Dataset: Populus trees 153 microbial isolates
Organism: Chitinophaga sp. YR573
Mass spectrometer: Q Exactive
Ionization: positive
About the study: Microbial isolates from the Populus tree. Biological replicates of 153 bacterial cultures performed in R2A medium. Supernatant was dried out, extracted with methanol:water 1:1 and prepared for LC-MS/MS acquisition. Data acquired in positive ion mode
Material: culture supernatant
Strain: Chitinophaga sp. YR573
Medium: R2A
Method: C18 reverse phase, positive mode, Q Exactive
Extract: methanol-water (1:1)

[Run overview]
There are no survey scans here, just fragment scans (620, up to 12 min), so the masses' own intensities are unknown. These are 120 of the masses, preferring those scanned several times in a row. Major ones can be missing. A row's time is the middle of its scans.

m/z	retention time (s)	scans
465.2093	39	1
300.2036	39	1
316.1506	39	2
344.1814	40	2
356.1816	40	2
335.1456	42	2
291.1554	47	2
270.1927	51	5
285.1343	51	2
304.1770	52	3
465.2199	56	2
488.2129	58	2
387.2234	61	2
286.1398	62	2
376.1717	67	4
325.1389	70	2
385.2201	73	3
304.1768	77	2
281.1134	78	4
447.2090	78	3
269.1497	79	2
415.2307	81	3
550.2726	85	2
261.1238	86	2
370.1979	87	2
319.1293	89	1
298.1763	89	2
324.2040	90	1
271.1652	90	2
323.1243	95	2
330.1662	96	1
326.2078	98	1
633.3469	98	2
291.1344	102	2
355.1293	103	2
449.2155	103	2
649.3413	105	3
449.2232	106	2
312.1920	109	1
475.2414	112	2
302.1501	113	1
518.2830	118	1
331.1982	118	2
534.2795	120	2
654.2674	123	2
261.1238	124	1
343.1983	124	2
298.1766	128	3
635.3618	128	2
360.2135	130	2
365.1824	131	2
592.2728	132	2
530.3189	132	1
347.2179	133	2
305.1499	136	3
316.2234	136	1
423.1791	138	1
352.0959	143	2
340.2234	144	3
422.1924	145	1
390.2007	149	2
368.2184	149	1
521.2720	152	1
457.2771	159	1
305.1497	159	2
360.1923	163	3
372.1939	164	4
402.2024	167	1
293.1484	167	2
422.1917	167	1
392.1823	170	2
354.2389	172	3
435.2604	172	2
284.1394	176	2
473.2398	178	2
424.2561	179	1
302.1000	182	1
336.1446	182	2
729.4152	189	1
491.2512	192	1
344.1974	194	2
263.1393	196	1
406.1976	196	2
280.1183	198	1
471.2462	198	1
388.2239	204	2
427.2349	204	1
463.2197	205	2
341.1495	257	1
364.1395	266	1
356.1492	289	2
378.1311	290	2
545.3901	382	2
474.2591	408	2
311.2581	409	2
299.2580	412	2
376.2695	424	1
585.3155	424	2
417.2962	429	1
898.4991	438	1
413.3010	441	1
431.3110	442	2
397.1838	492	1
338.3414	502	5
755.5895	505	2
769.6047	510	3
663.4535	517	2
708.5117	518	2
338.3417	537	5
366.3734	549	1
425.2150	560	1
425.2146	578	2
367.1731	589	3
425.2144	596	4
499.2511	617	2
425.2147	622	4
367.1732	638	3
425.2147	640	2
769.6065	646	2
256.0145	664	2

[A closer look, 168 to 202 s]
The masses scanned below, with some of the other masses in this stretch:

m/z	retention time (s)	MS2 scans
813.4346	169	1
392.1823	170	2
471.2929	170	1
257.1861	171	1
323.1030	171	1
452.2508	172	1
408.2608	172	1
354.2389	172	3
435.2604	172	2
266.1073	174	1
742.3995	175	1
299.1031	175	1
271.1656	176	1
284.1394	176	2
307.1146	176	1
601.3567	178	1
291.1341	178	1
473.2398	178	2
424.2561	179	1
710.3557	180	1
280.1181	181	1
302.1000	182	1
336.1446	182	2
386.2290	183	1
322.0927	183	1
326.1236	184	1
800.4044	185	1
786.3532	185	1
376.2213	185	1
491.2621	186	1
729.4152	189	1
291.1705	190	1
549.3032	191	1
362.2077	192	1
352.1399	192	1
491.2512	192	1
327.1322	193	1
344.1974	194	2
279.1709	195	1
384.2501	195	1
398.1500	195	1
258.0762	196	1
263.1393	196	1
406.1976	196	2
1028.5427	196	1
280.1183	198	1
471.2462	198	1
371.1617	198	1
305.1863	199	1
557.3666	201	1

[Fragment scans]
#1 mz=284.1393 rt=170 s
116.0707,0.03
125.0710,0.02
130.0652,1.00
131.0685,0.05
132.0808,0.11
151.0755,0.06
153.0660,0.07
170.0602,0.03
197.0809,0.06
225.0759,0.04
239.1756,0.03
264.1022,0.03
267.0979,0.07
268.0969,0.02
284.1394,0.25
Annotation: Formula C16H17N3O2, ion [M+H]+. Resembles cyclo(L-Trp-L-Pro) (O=C1NC(Cc2c[nH]c3ccccc23)C(=O)N2CCCC12) but not peak for peak; possibly an isomer.
Fragment ions: m/z 125.0710 C6H9N2O+; m/z 130.0652 C9H8N+; m/z 132.0808 C9H10N+; m/z 153.0660 C7H9N2O2+; m/z 170.0602 C11H8NO+; m/z 284.1394 C16H18N3O2+ (precursor)

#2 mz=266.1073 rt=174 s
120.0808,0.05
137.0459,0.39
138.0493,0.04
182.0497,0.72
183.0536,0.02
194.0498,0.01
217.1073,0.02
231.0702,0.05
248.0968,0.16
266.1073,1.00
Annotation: Likely CSc1nc(NCC=C(C)CO)c2[nH]cnc2n1 (C11H15N5OS, [M+H]+). Confidence 0.76.
Fragment ions: m/z 120.0808 C8H10N+; m/z 137.0459 C5H5N4O+; m/z 182.0497 C6H8N5S+ (*Nc1nc(SC)nc2nc[nH]c12); m/z 231.0702 C11H11N4S+; m/z 248.0968 C11H14N5S+; m/z 266.1073 C11H16N5OS+ (precursor)
Ranked candidates for C11H15N5OS [M+H]+: 76% CSc1nc(NCC=C(C)CO)c2[nH]cnc2n1; 24% other

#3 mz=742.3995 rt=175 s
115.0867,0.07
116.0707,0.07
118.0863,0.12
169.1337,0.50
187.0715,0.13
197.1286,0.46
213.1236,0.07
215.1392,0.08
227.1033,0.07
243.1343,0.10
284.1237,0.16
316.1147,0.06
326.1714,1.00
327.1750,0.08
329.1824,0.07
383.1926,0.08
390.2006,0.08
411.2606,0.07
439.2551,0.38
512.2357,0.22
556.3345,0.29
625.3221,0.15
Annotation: Small ions: 169.1337 C9H17N2O+, 118.0863 C5H12NO2+, 116.0707 C5H10NO2+, 115.0867 C5H11N2O+. No confident formula. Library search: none.

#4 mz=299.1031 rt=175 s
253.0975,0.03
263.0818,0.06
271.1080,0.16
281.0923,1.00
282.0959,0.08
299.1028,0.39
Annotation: C16H15N2O4+; most likely C16H14N2O4 as [M+H]+. No structure assigned. Confidence 0.95.
Fragment ions: m/z 263.0818 C16H11N2O2+; m/z 271.1080 C15H15N2O3+; m/z 281.0923 C16H13N2O3+; m/z 299.1028 C16H15N2O4+ (precursor)
Ranked candidates for C16H14N2O4 [M+H]+: 17% O=C(O)CCCc1nc(C(=O)O)cc2c1[nH]c1ccccc12 (in silico); 83% other

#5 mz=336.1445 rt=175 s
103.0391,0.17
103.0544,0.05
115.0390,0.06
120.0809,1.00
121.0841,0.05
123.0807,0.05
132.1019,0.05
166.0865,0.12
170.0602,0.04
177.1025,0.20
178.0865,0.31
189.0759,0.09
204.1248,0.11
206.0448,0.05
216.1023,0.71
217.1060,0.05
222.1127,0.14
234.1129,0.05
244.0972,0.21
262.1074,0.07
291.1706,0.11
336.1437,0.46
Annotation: C17H22NO6+; most likely C17H21NO6 as [M+H]+. No structure assigned. Confidence 0.77.
Fragment ions: m/z 103.0391 C4H7O3+; m/z 103.0544 C8H7+; m/z 115.0390 C5H7O3+; m/z 120.0809 C8H10N+; m/z 123.0807 C8H11O+; m/z 132.1019 C6H14NO2+; m/z 166.0865 C9H12NO2+; m/z 170.0602 C11H8NO+; m/z 178.0865 C10H12NO2+; m/z 189.0759 C8H13O5+; m/z 206.0448 C10H8NO4+; m/z 216.1023 C13H14NO2+; m/z 222.1127 C12H16NO3+; m/z 234.1129 C13H16NO3+; m/z 244.0972 C14H14NO3+; m/z 262.1074 C14H16NO4+; m/z 336.1437 C17H22NO6+ (precursor)

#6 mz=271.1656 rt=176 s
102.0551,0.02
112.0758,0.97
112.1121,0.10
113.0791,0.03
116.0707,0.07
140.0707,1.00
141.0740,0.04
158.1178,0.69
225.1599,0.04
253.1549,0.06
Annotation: C13H23N2O4+; most likely C13H22N2O4 as [M+H]+. No structure assigned. Confidence 0.98.
Fragment ions: m/z 112.0758 C6H10NO+; m/z 112.1121 C7H14N+; m/z 116.0707 C5H10NO2+; m/z 140.0707 C7H10NO2+; m/z 158.1178 C8H16NO2+; m/z 253.1549 C13H21N2O3+

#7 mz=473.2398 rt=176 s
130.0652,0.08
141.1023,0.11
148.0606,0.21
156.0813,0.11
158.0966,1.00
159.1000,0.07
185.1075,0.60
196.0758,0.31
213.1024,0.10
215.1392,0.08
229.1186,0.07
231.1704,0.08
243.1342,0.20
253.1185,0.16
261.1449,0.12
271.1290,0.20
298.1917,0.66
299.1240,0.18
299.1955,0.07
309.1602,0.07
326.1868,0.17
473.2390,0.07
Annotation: C24H33N4O6+; most likely C24H32N4O6 as [M+H]+. No structure assigned. Confidence 0.98.
Fragment ions: m/z 130.0652 C9H8N+; m/z 141.1023 C7H13N2O+; m/z 148.0606 C5H10NO4+; m/z 156.0813 C11H10N+; m/z 158.0966 C11H12N+; m/z 185.1075 C12H13N2+; m/z 196.0758 C13H10NO+; m/z 213.1024 C13H13N2O+; m/z 215.1392 C10H19N2O3+; m/z 229.1186 C10H17N2O4+; m/z 231.1704 C11H23N2O3+; m/z 243.1342 C11H19N2O4+; m/z 253.1185 C12H17N2O4+; m/z 261.1449 C11H21N2O5+; m/z 271.1290 C12H19N2O5+; m/z 298.1917 C18H24N3O+; m/z 299.1240 C13H19N2O6+; m/z 309.1602 C19H21N2O2+; m/z 326.1868 C19H24N3O2+; m/z 473.2390 C24H33N4O6+ (precursor)

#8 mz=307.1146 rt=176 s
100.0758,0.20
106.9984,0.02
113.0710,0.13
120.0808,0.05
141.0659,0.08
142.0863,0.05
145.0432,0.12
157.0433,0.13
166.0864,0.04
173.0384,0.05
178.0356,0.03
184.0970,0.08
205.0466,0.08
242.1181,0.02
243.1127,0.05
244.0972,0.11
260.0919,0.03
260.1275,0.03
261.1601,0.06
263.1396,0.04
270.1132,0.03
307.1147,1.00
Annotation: Candidate ion formulas, none certain: C12H23N2O3S2+, score 0.75. Top candidate: [M+H]+ of C12H22N2O3S2. If C12H23N2O3S2+: peaks explained: 205.0466 C7H13N2OS2+, 184.0970 C9H14NO3+, 178.0356 C6H12NOS2+, 173.0384 C6H9N2O2S+, 166.0864 C9H12NO2+, 157.0433 C6H9N2OS+, 145.0432 C5H9N2OS+, 142.0863 C7H12NO2+, 141.0659 C6H9N2O2+, 120.0808 C8H10N+, 113.0710 C5H9N2O+, 106.9984 C3H7S2+, 100.0758 C5H10NO+. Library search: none.

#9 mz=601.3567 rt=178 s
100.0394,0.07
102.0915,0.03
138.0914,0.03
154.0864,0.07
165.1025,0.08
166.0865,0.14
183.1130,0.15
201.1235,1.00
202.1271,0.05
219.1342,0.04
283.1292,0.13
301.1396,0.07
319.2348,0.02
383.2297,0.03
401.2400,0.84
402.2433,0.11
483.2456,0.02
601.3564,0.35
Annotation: deferrioxamine E, C27H48N6O9, [M+H]+, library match (level 2). SMILES O=C1CCC(=O)N(O)CCCCCNC(=O)CCC(=O)N(O)CCCCCNC(=O)CCC(=O)N(O)CCCCCN1.
Fragment ions: m/z 100.0394 C4H6NO2+; m/z 102.0915 C5H12NO+; m/z 138.0914 C8H12NO+; m/z 154.0864 C8H12NO2+; m/z 165.1025 C9H13N2O+; m/z 166.0865 C9H12NO2+; m/z 183.1130 C9H15N2O2+; m/z 201.1235 C9H17N2O3+; m/z 219.1342 C9H19N2O4+; m/z 283.1292 C13H19N2O5+; m/z 301.1396 C13H21N2O6+; m/z 319.2348 C14H31N4O4+; m/z 383.2297 C18H31N4O5+; m/z 401.2400 C18H33N4O6+; m/z 483.2456 C22H35N4O8+; m/z 601.3564 C27H49N6O9+ (precursor)

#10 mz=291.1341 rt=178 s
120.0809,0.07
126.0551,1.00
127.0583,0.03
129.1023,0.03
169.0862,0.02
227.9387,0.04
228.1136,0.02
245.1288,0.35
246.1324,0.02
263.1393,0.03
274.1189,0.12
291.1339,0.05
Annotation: C15H19N2O4+; most likely C15H18N2O4 as [M+H]+. No structure assigned. Confidence 0.76.
Fragment ions: m/z 120.0809 C8H10N+; m/z 126.0551 C6H8NO2+; m/z 245.1288 C14H17N2O2+; m/z 291.1339 C15H19N2O4+ (precursor)

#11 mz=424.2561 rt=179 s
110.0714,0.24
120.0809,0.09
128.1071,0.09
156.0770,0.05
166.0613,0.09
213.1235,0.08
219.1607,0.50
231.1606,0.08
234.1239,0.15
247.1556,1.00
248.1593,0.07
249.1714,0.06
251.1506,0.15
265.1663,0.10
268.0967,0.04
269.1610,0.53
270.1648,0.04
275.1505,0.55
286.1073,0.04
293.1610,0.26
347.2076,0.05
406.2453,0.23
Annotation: C20H34N5O5+; most likely C20H33N5O5 as [M+H]+. No structure assigned. Confidence 0.95. Class: Polypeptides.
Fragment ions: m/z 110.0714 C5H8N3+; m/z 120.0809 C8H10N+; m/z 128.1071 C7H14NO+; m/z 156.0770 C6H10N3O2+; m/z 166.0613 C7H8N3O2+; m/z 213.1235 C10H17N2O3+; m/z 219.1607 C12H19N4+; m/z 231.1606 C13H19N4+; m/z 234.1239 C12H16N3O2+; m/z 247.1556 C13H19N4O+; m/z 249.1714 C13H21N4O+; m/z 251.1506 C12H19N4O2+; m/z 265.1663 C13H21N4O2+; m/z 269.1610 C12H21N4O3+; m/z 275.1505 C14H19N4O2+; m/z 293.1610 C14H21N4O3+; m/z 347.2076 C18H27N4O3+; m/z 406.2453 C20H32N5O4+

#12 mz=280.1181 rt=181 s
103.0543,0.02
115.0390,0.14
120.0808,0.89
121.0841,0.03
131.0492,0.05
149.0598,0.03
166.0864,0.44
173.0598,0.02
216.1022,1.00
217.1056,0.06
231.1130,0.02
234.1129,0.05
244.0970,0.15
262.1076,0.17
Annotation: C14H18NO5+; most likely C14H17NO5 as [M+H]+. No structure assigned. Confidence 1.00. Class: Carboxylic acids and derivatives.
Fragment ions: m/z 115.0390 C5H7O3+; m/z 120.0808 C8H10N+; m/z 131.0492 C9H7O+; m/z 166.0864 C9H12NO2+; m/z 216.1022 C13H14NO2+; m/z 234.1129 C13H16NO3+; m/z 244.0970 C14H14NO3+; m/z 262.1076 C14H16NO4+
Ranked candidates for C14H17NO5 [M+H]+: 14% 5-[[(1S)-1-carboxy-2-phenylethyl]amino]-5-oxopentanoic acid, O=C(O)CCCC(=O)NC(Cc1ccccc1)C(=O)O; 4% CC(CC(=O)NC(Cc1ccccc1)C(=O)O)C(=O)O (in silico); 4% CC(CC(=O)O)C(=O)NC(Cc1ccccc1)C(=O)O (in silico); 78% other

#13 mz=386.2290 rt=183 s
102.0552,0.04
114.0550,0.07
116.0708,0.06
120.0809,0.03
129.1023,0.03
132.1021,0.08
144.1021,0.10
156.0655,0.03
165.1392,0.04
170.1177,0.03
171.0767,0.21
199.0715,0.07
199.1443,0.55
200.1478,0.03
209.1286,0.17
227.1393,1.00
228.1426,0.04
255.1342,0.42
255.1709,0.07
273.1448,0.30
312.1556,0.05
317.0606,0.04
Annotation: C18H32N3O6+; most likely C18H31N3O6 as [M+H]+. No structure assigned. Confidence 0.76.
Fragment ions: m/z 114.0550 C5H8NO2+; m/z 116.0708 C5H10NO2+; m/z 132.1021 C6H14NO2+; m/z 144.1021 C7H14NO2+; m/z 165.1392 C10H17N2+; m/z 171.0767 C7H11N2O3+; m/z 199.0715 C8H11N2O4+; m/z 199.1443 C10H19N2O2+; m/z 209.1286 C11H17N2O2+; m/z 227.1393 C11H19N2O3+; m/z 255.1342 C12H19N2O4+; m/z 255.1709 C13H23N2O3+; m/z 273.1448 C12H21N2O5+; m/z 312.1556 C14H22N3O5+

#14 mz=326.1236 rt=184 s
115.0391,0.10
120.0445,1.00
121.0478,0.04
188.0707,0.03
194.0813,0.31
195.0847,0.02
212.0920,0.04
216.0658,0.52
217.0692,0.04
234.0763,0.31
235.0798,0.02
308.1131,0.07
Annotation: C15H20NO7+; most likely C15H19NO7 as [M+H]+. No structure assigned. Confidence 1.00.
Fragment ions: m/z 115.0391 C5H7O3+; m/z 120.0445 C7H6NO+; m/z 194.0813 C10H12NO3+; m/z 216.0658 C12H10NO3+; m/z 234.0763 C12H12NO4+; m/z 308.1131 C15H18NO6+
Ranked candidates for C15H19NO7 [M+H]+: 21% O=C(O)CCCC(=O)Nc1ccccc1C(=O)OCC(O)CO (in silico); 79% other

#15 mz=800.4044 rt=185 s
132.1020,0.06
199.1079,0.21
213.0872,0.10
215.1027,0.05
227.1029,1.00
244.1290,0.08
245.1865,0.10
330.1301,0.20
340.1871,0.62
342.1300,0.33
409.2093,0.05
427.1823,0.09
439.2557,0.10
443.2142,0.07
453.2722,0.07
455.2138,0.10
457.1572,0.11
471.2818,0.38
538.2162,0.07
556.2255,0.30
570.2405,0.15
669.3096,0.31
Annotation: Small ions: 132.1020 C6H14NO2+. No confident formula. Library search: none.

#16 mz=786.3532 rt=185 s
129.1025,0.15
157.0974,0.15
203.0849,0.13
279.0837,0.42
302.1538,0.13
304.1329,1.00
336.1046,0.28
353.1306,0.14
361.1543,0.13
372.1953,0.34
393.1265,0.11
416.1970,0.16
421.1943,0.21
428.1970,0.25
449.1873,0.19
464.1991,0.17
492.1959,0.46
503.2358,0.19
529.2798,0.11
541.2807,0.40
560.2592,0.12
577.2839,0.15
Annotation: Small ions: 157.0974 C7H13N2O2+, 129.1025 C6H13N2O+. No confident formula. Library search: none.

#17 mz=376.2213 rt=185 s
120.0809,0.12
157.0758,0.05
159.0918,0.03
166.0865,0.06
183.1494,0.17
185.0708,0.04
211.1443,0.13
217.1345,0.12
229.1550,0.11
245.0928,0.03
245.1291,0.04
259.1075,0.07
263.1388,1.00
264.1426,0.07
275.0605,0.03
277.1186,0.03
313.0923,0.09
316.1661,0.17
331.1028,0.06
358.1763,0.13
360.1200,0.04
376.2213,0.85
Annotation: C18H31N3NaO4+; most likely C18H31N3O4 as [M+Na]+. No structure assigned. This ion alone may not settle the call. Confidence 0.78.
Fragment ions: m/z 120.0809 C8H10N+; m/z 157.0758 C10H9N2+; m/z 166.0865 C9H12NO2+; m/z 183.1494 C10H19N2O+; m/z 185.0708 C11H9N2O+; m/z 211.1443 C11H19N2O2+; m/z 217.1345 C13H17N2O+; m/z 229.1550 C11H21N2O3+; m/z 263.1388 C14H19N2O3+; m/z 316.1661 C17H25NaO4+•; m/z 376.2213 C18H31N3NaO4+ (precursor)

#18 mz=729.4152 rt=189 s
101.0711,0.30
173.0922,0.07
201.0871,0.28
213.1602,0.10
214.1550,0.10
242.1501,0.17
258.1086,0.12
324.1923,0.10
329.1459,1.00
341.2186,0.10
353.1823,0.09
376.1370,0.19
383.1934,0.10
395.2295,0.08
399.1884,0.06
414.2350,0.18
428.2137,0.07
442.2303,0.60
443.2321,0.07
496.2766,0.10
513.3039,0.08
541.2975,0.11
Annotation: Small ions: 173.0922 C7H13N2O3+, 101.0711 C4H9N2O+. No confident formula. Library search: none.

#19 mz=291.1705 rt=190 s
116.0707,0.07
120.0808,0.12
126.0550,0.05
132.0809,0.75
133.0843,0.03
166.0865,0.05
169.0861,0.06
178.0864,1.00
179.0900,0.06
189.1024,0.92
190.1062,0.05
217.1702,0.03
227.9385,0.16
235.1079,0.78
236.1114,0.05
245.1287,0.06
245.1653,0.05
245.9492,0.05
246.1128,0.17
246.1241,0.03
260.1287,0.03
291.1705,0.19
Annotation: C16H23N2O3+; most likely C16H22N2O3 as [M+H]+. No structure assigned. Confidence 0.87.
Fragment ions: m/z 116.0707 C5H10NO2+; m/z 120.0808 C8H10N+; m/z 126.0550 C6H8NO2+; m/z 132.0809 C9H10N+; m/z 166.0865 C9H12NO2+; m/z 169.0861 C9H13O3+; m/z 178.0864 C10H12NO2+; m/z 189.1024 C11H13N2O+; m/z 235.1079 C12H15N2O3+; m/z 245.1287 C14H17N2O2+; m/z 245.1653 C15H21N2O+; m/z 246.1128 C14H16NO3+; m/z 291.1705 C16H23N2O3+ (precursor)

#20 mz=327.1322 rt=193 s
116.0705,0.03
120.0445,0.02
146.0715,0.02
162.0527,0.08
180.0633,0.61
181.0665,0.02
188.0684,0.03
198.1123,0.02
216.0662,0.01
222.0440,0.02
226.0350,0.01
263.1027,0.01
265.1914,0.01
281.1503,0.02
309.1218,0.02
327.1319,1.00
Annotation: C16H20N2NaO4+; most likely C16H20N2O4 as [M+Na]+. No structure assigned. Confidence 0.92.
Fragment ions: m/z 116.0705 C5H10NO2+; m/z 162.0527 C7H9NNaO2+; m/z 180.0633 C7H11NNaO3+; m/z 188.0684 C9H11NNaO2+; m/z 327.1319 C16H20N2NaO4+ (precursor)

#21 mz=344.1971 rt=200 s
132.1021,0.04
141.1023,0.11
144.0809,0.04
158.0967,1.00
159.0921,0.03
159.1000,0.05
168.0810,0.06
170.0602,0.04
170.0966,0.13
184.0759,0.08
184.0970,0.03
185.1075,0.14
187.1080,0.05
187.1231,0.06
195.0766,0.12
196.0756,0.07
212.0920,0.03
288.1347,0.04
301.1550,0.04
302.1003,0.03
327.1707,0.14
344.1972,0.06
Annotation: C19H26N3O3+; most likely C19H25N3O3 as [M+H]+. No structure assigned. Confidence 0.99.
Fragment ions: m/z 132.1021 C6H14NO2+; m/z 141.1023 C7H13N2O+; m/z 158.0967 C11H12N+; m/z 168.0810 C12H10N+; m/z 170.0966 C12H12N+; m/z 184.0759 C12H10NO+; m/z 185.1075 C12H13N2+; m/z 187.1080 C8H15N2O3+; m/z 187.1231 C12H15N2+; m/z 195.0766 C9H11N2O3+; m/z 196.0756 C13H10NO+; m/z 288.1347 C15H18N3O3+; m/z 327.1707 C19H23N2O3+; m/z 344.1972 C19H26N3O3+ (precursor)
Ranked candidates for C19H25N3O3 [M+H]+: 11% CCC(C)C(NC(=O)C1Cc2c([nH]c3ccccc23)C(C)N1)C(=O)O (in silico); 3% CC(C)CC(NC(=O)C1Cc2c([nH]c3ccccc23)C(C)N1)C(=O)O (in silico); 86% other

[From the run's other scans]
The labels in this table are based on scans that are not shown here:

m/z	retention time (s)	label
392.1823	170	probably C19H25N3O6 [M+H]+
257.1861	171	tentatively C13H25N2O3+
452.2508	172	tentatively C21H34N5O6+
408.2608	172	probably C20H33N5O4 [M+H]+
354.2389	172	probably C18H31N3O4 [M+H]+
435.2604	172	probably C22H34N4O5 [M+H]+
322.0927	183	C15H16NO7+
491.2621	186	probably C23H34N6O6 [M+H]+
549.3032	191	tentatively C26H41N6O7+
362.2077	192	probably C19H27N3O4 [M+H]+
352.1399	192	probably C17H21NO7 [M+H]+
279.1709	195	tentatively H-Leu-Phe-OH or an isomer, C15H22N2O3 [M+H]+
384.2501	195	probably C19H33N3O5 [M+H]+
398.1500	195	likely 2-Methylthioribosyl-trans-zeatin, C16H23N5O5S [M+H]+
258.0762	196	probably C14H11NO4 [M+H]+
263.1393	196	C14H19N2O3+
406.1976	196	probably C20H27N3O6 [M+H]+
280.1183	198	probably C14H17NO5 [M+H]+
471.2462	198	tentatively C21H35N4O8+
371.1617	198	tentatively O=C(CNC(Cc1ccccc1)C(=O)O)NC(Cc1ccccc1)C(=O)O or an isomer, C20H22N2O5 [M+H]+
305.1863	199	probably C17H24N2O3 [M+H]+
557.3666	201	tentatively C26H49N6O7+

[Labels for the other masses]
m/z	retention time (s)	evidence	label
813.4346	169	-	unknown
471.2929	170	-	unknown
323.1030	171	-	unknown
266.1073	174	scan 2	likely CSc1nc(NCC=C(C)CO)c2[nH]cnc2n1, C11H15N5OS [M+H]+
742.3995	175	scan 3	unknown
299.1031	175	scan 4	probably C16H14N2O4 [M+H]+
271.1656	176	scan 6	probably C13H22N2O4 [M+H]+
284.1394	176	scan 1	tentatively cyclo(L-Trp-L-Pro) or an isomer, C16H17N3O2 [M+H]+
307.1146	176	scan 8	unknown
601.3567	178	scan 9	putatively deferrioxamine E, C27H48N6O9 [M+H]+
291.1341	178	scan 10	probably C15H18N2O4 [M+H]+
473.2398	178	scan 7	probably C24H32N4O6 [M+H]+
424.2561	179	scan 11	probably C20H33N5O5 [M+H]+
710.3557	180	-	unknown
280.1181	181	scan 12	probably C14H17NO5 [M+H]+
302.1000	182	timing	probably [M+Na]+ of the molecule that gives 280.1181 (C14H17NO5)
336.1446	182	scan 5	probably C17H21NO6 [M+H]+
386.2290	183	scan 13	probably C18H31N3O6 [M+H]+
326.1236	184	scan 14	probably C15H19NO7 [M+H]+
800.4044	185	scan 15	unknown
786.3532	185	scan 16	unknown
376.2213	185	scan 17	probably C18H31N3O4 [M+Na]+
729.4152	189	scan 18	unknown
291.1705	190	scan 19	probably C16H22N2O3 [M+H]+
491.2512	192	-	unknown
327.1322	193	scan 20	probably C16H20N2O4 [M+Na]+
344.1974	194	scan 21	probably C19H25N3O3 [M+H]+
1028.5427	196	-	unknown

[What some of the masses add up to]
- At 181 s, 2 masses probably come from one molecule, C14H17NO5: 280.1181 [M+H]+ and 302.1000 [M+Na]+.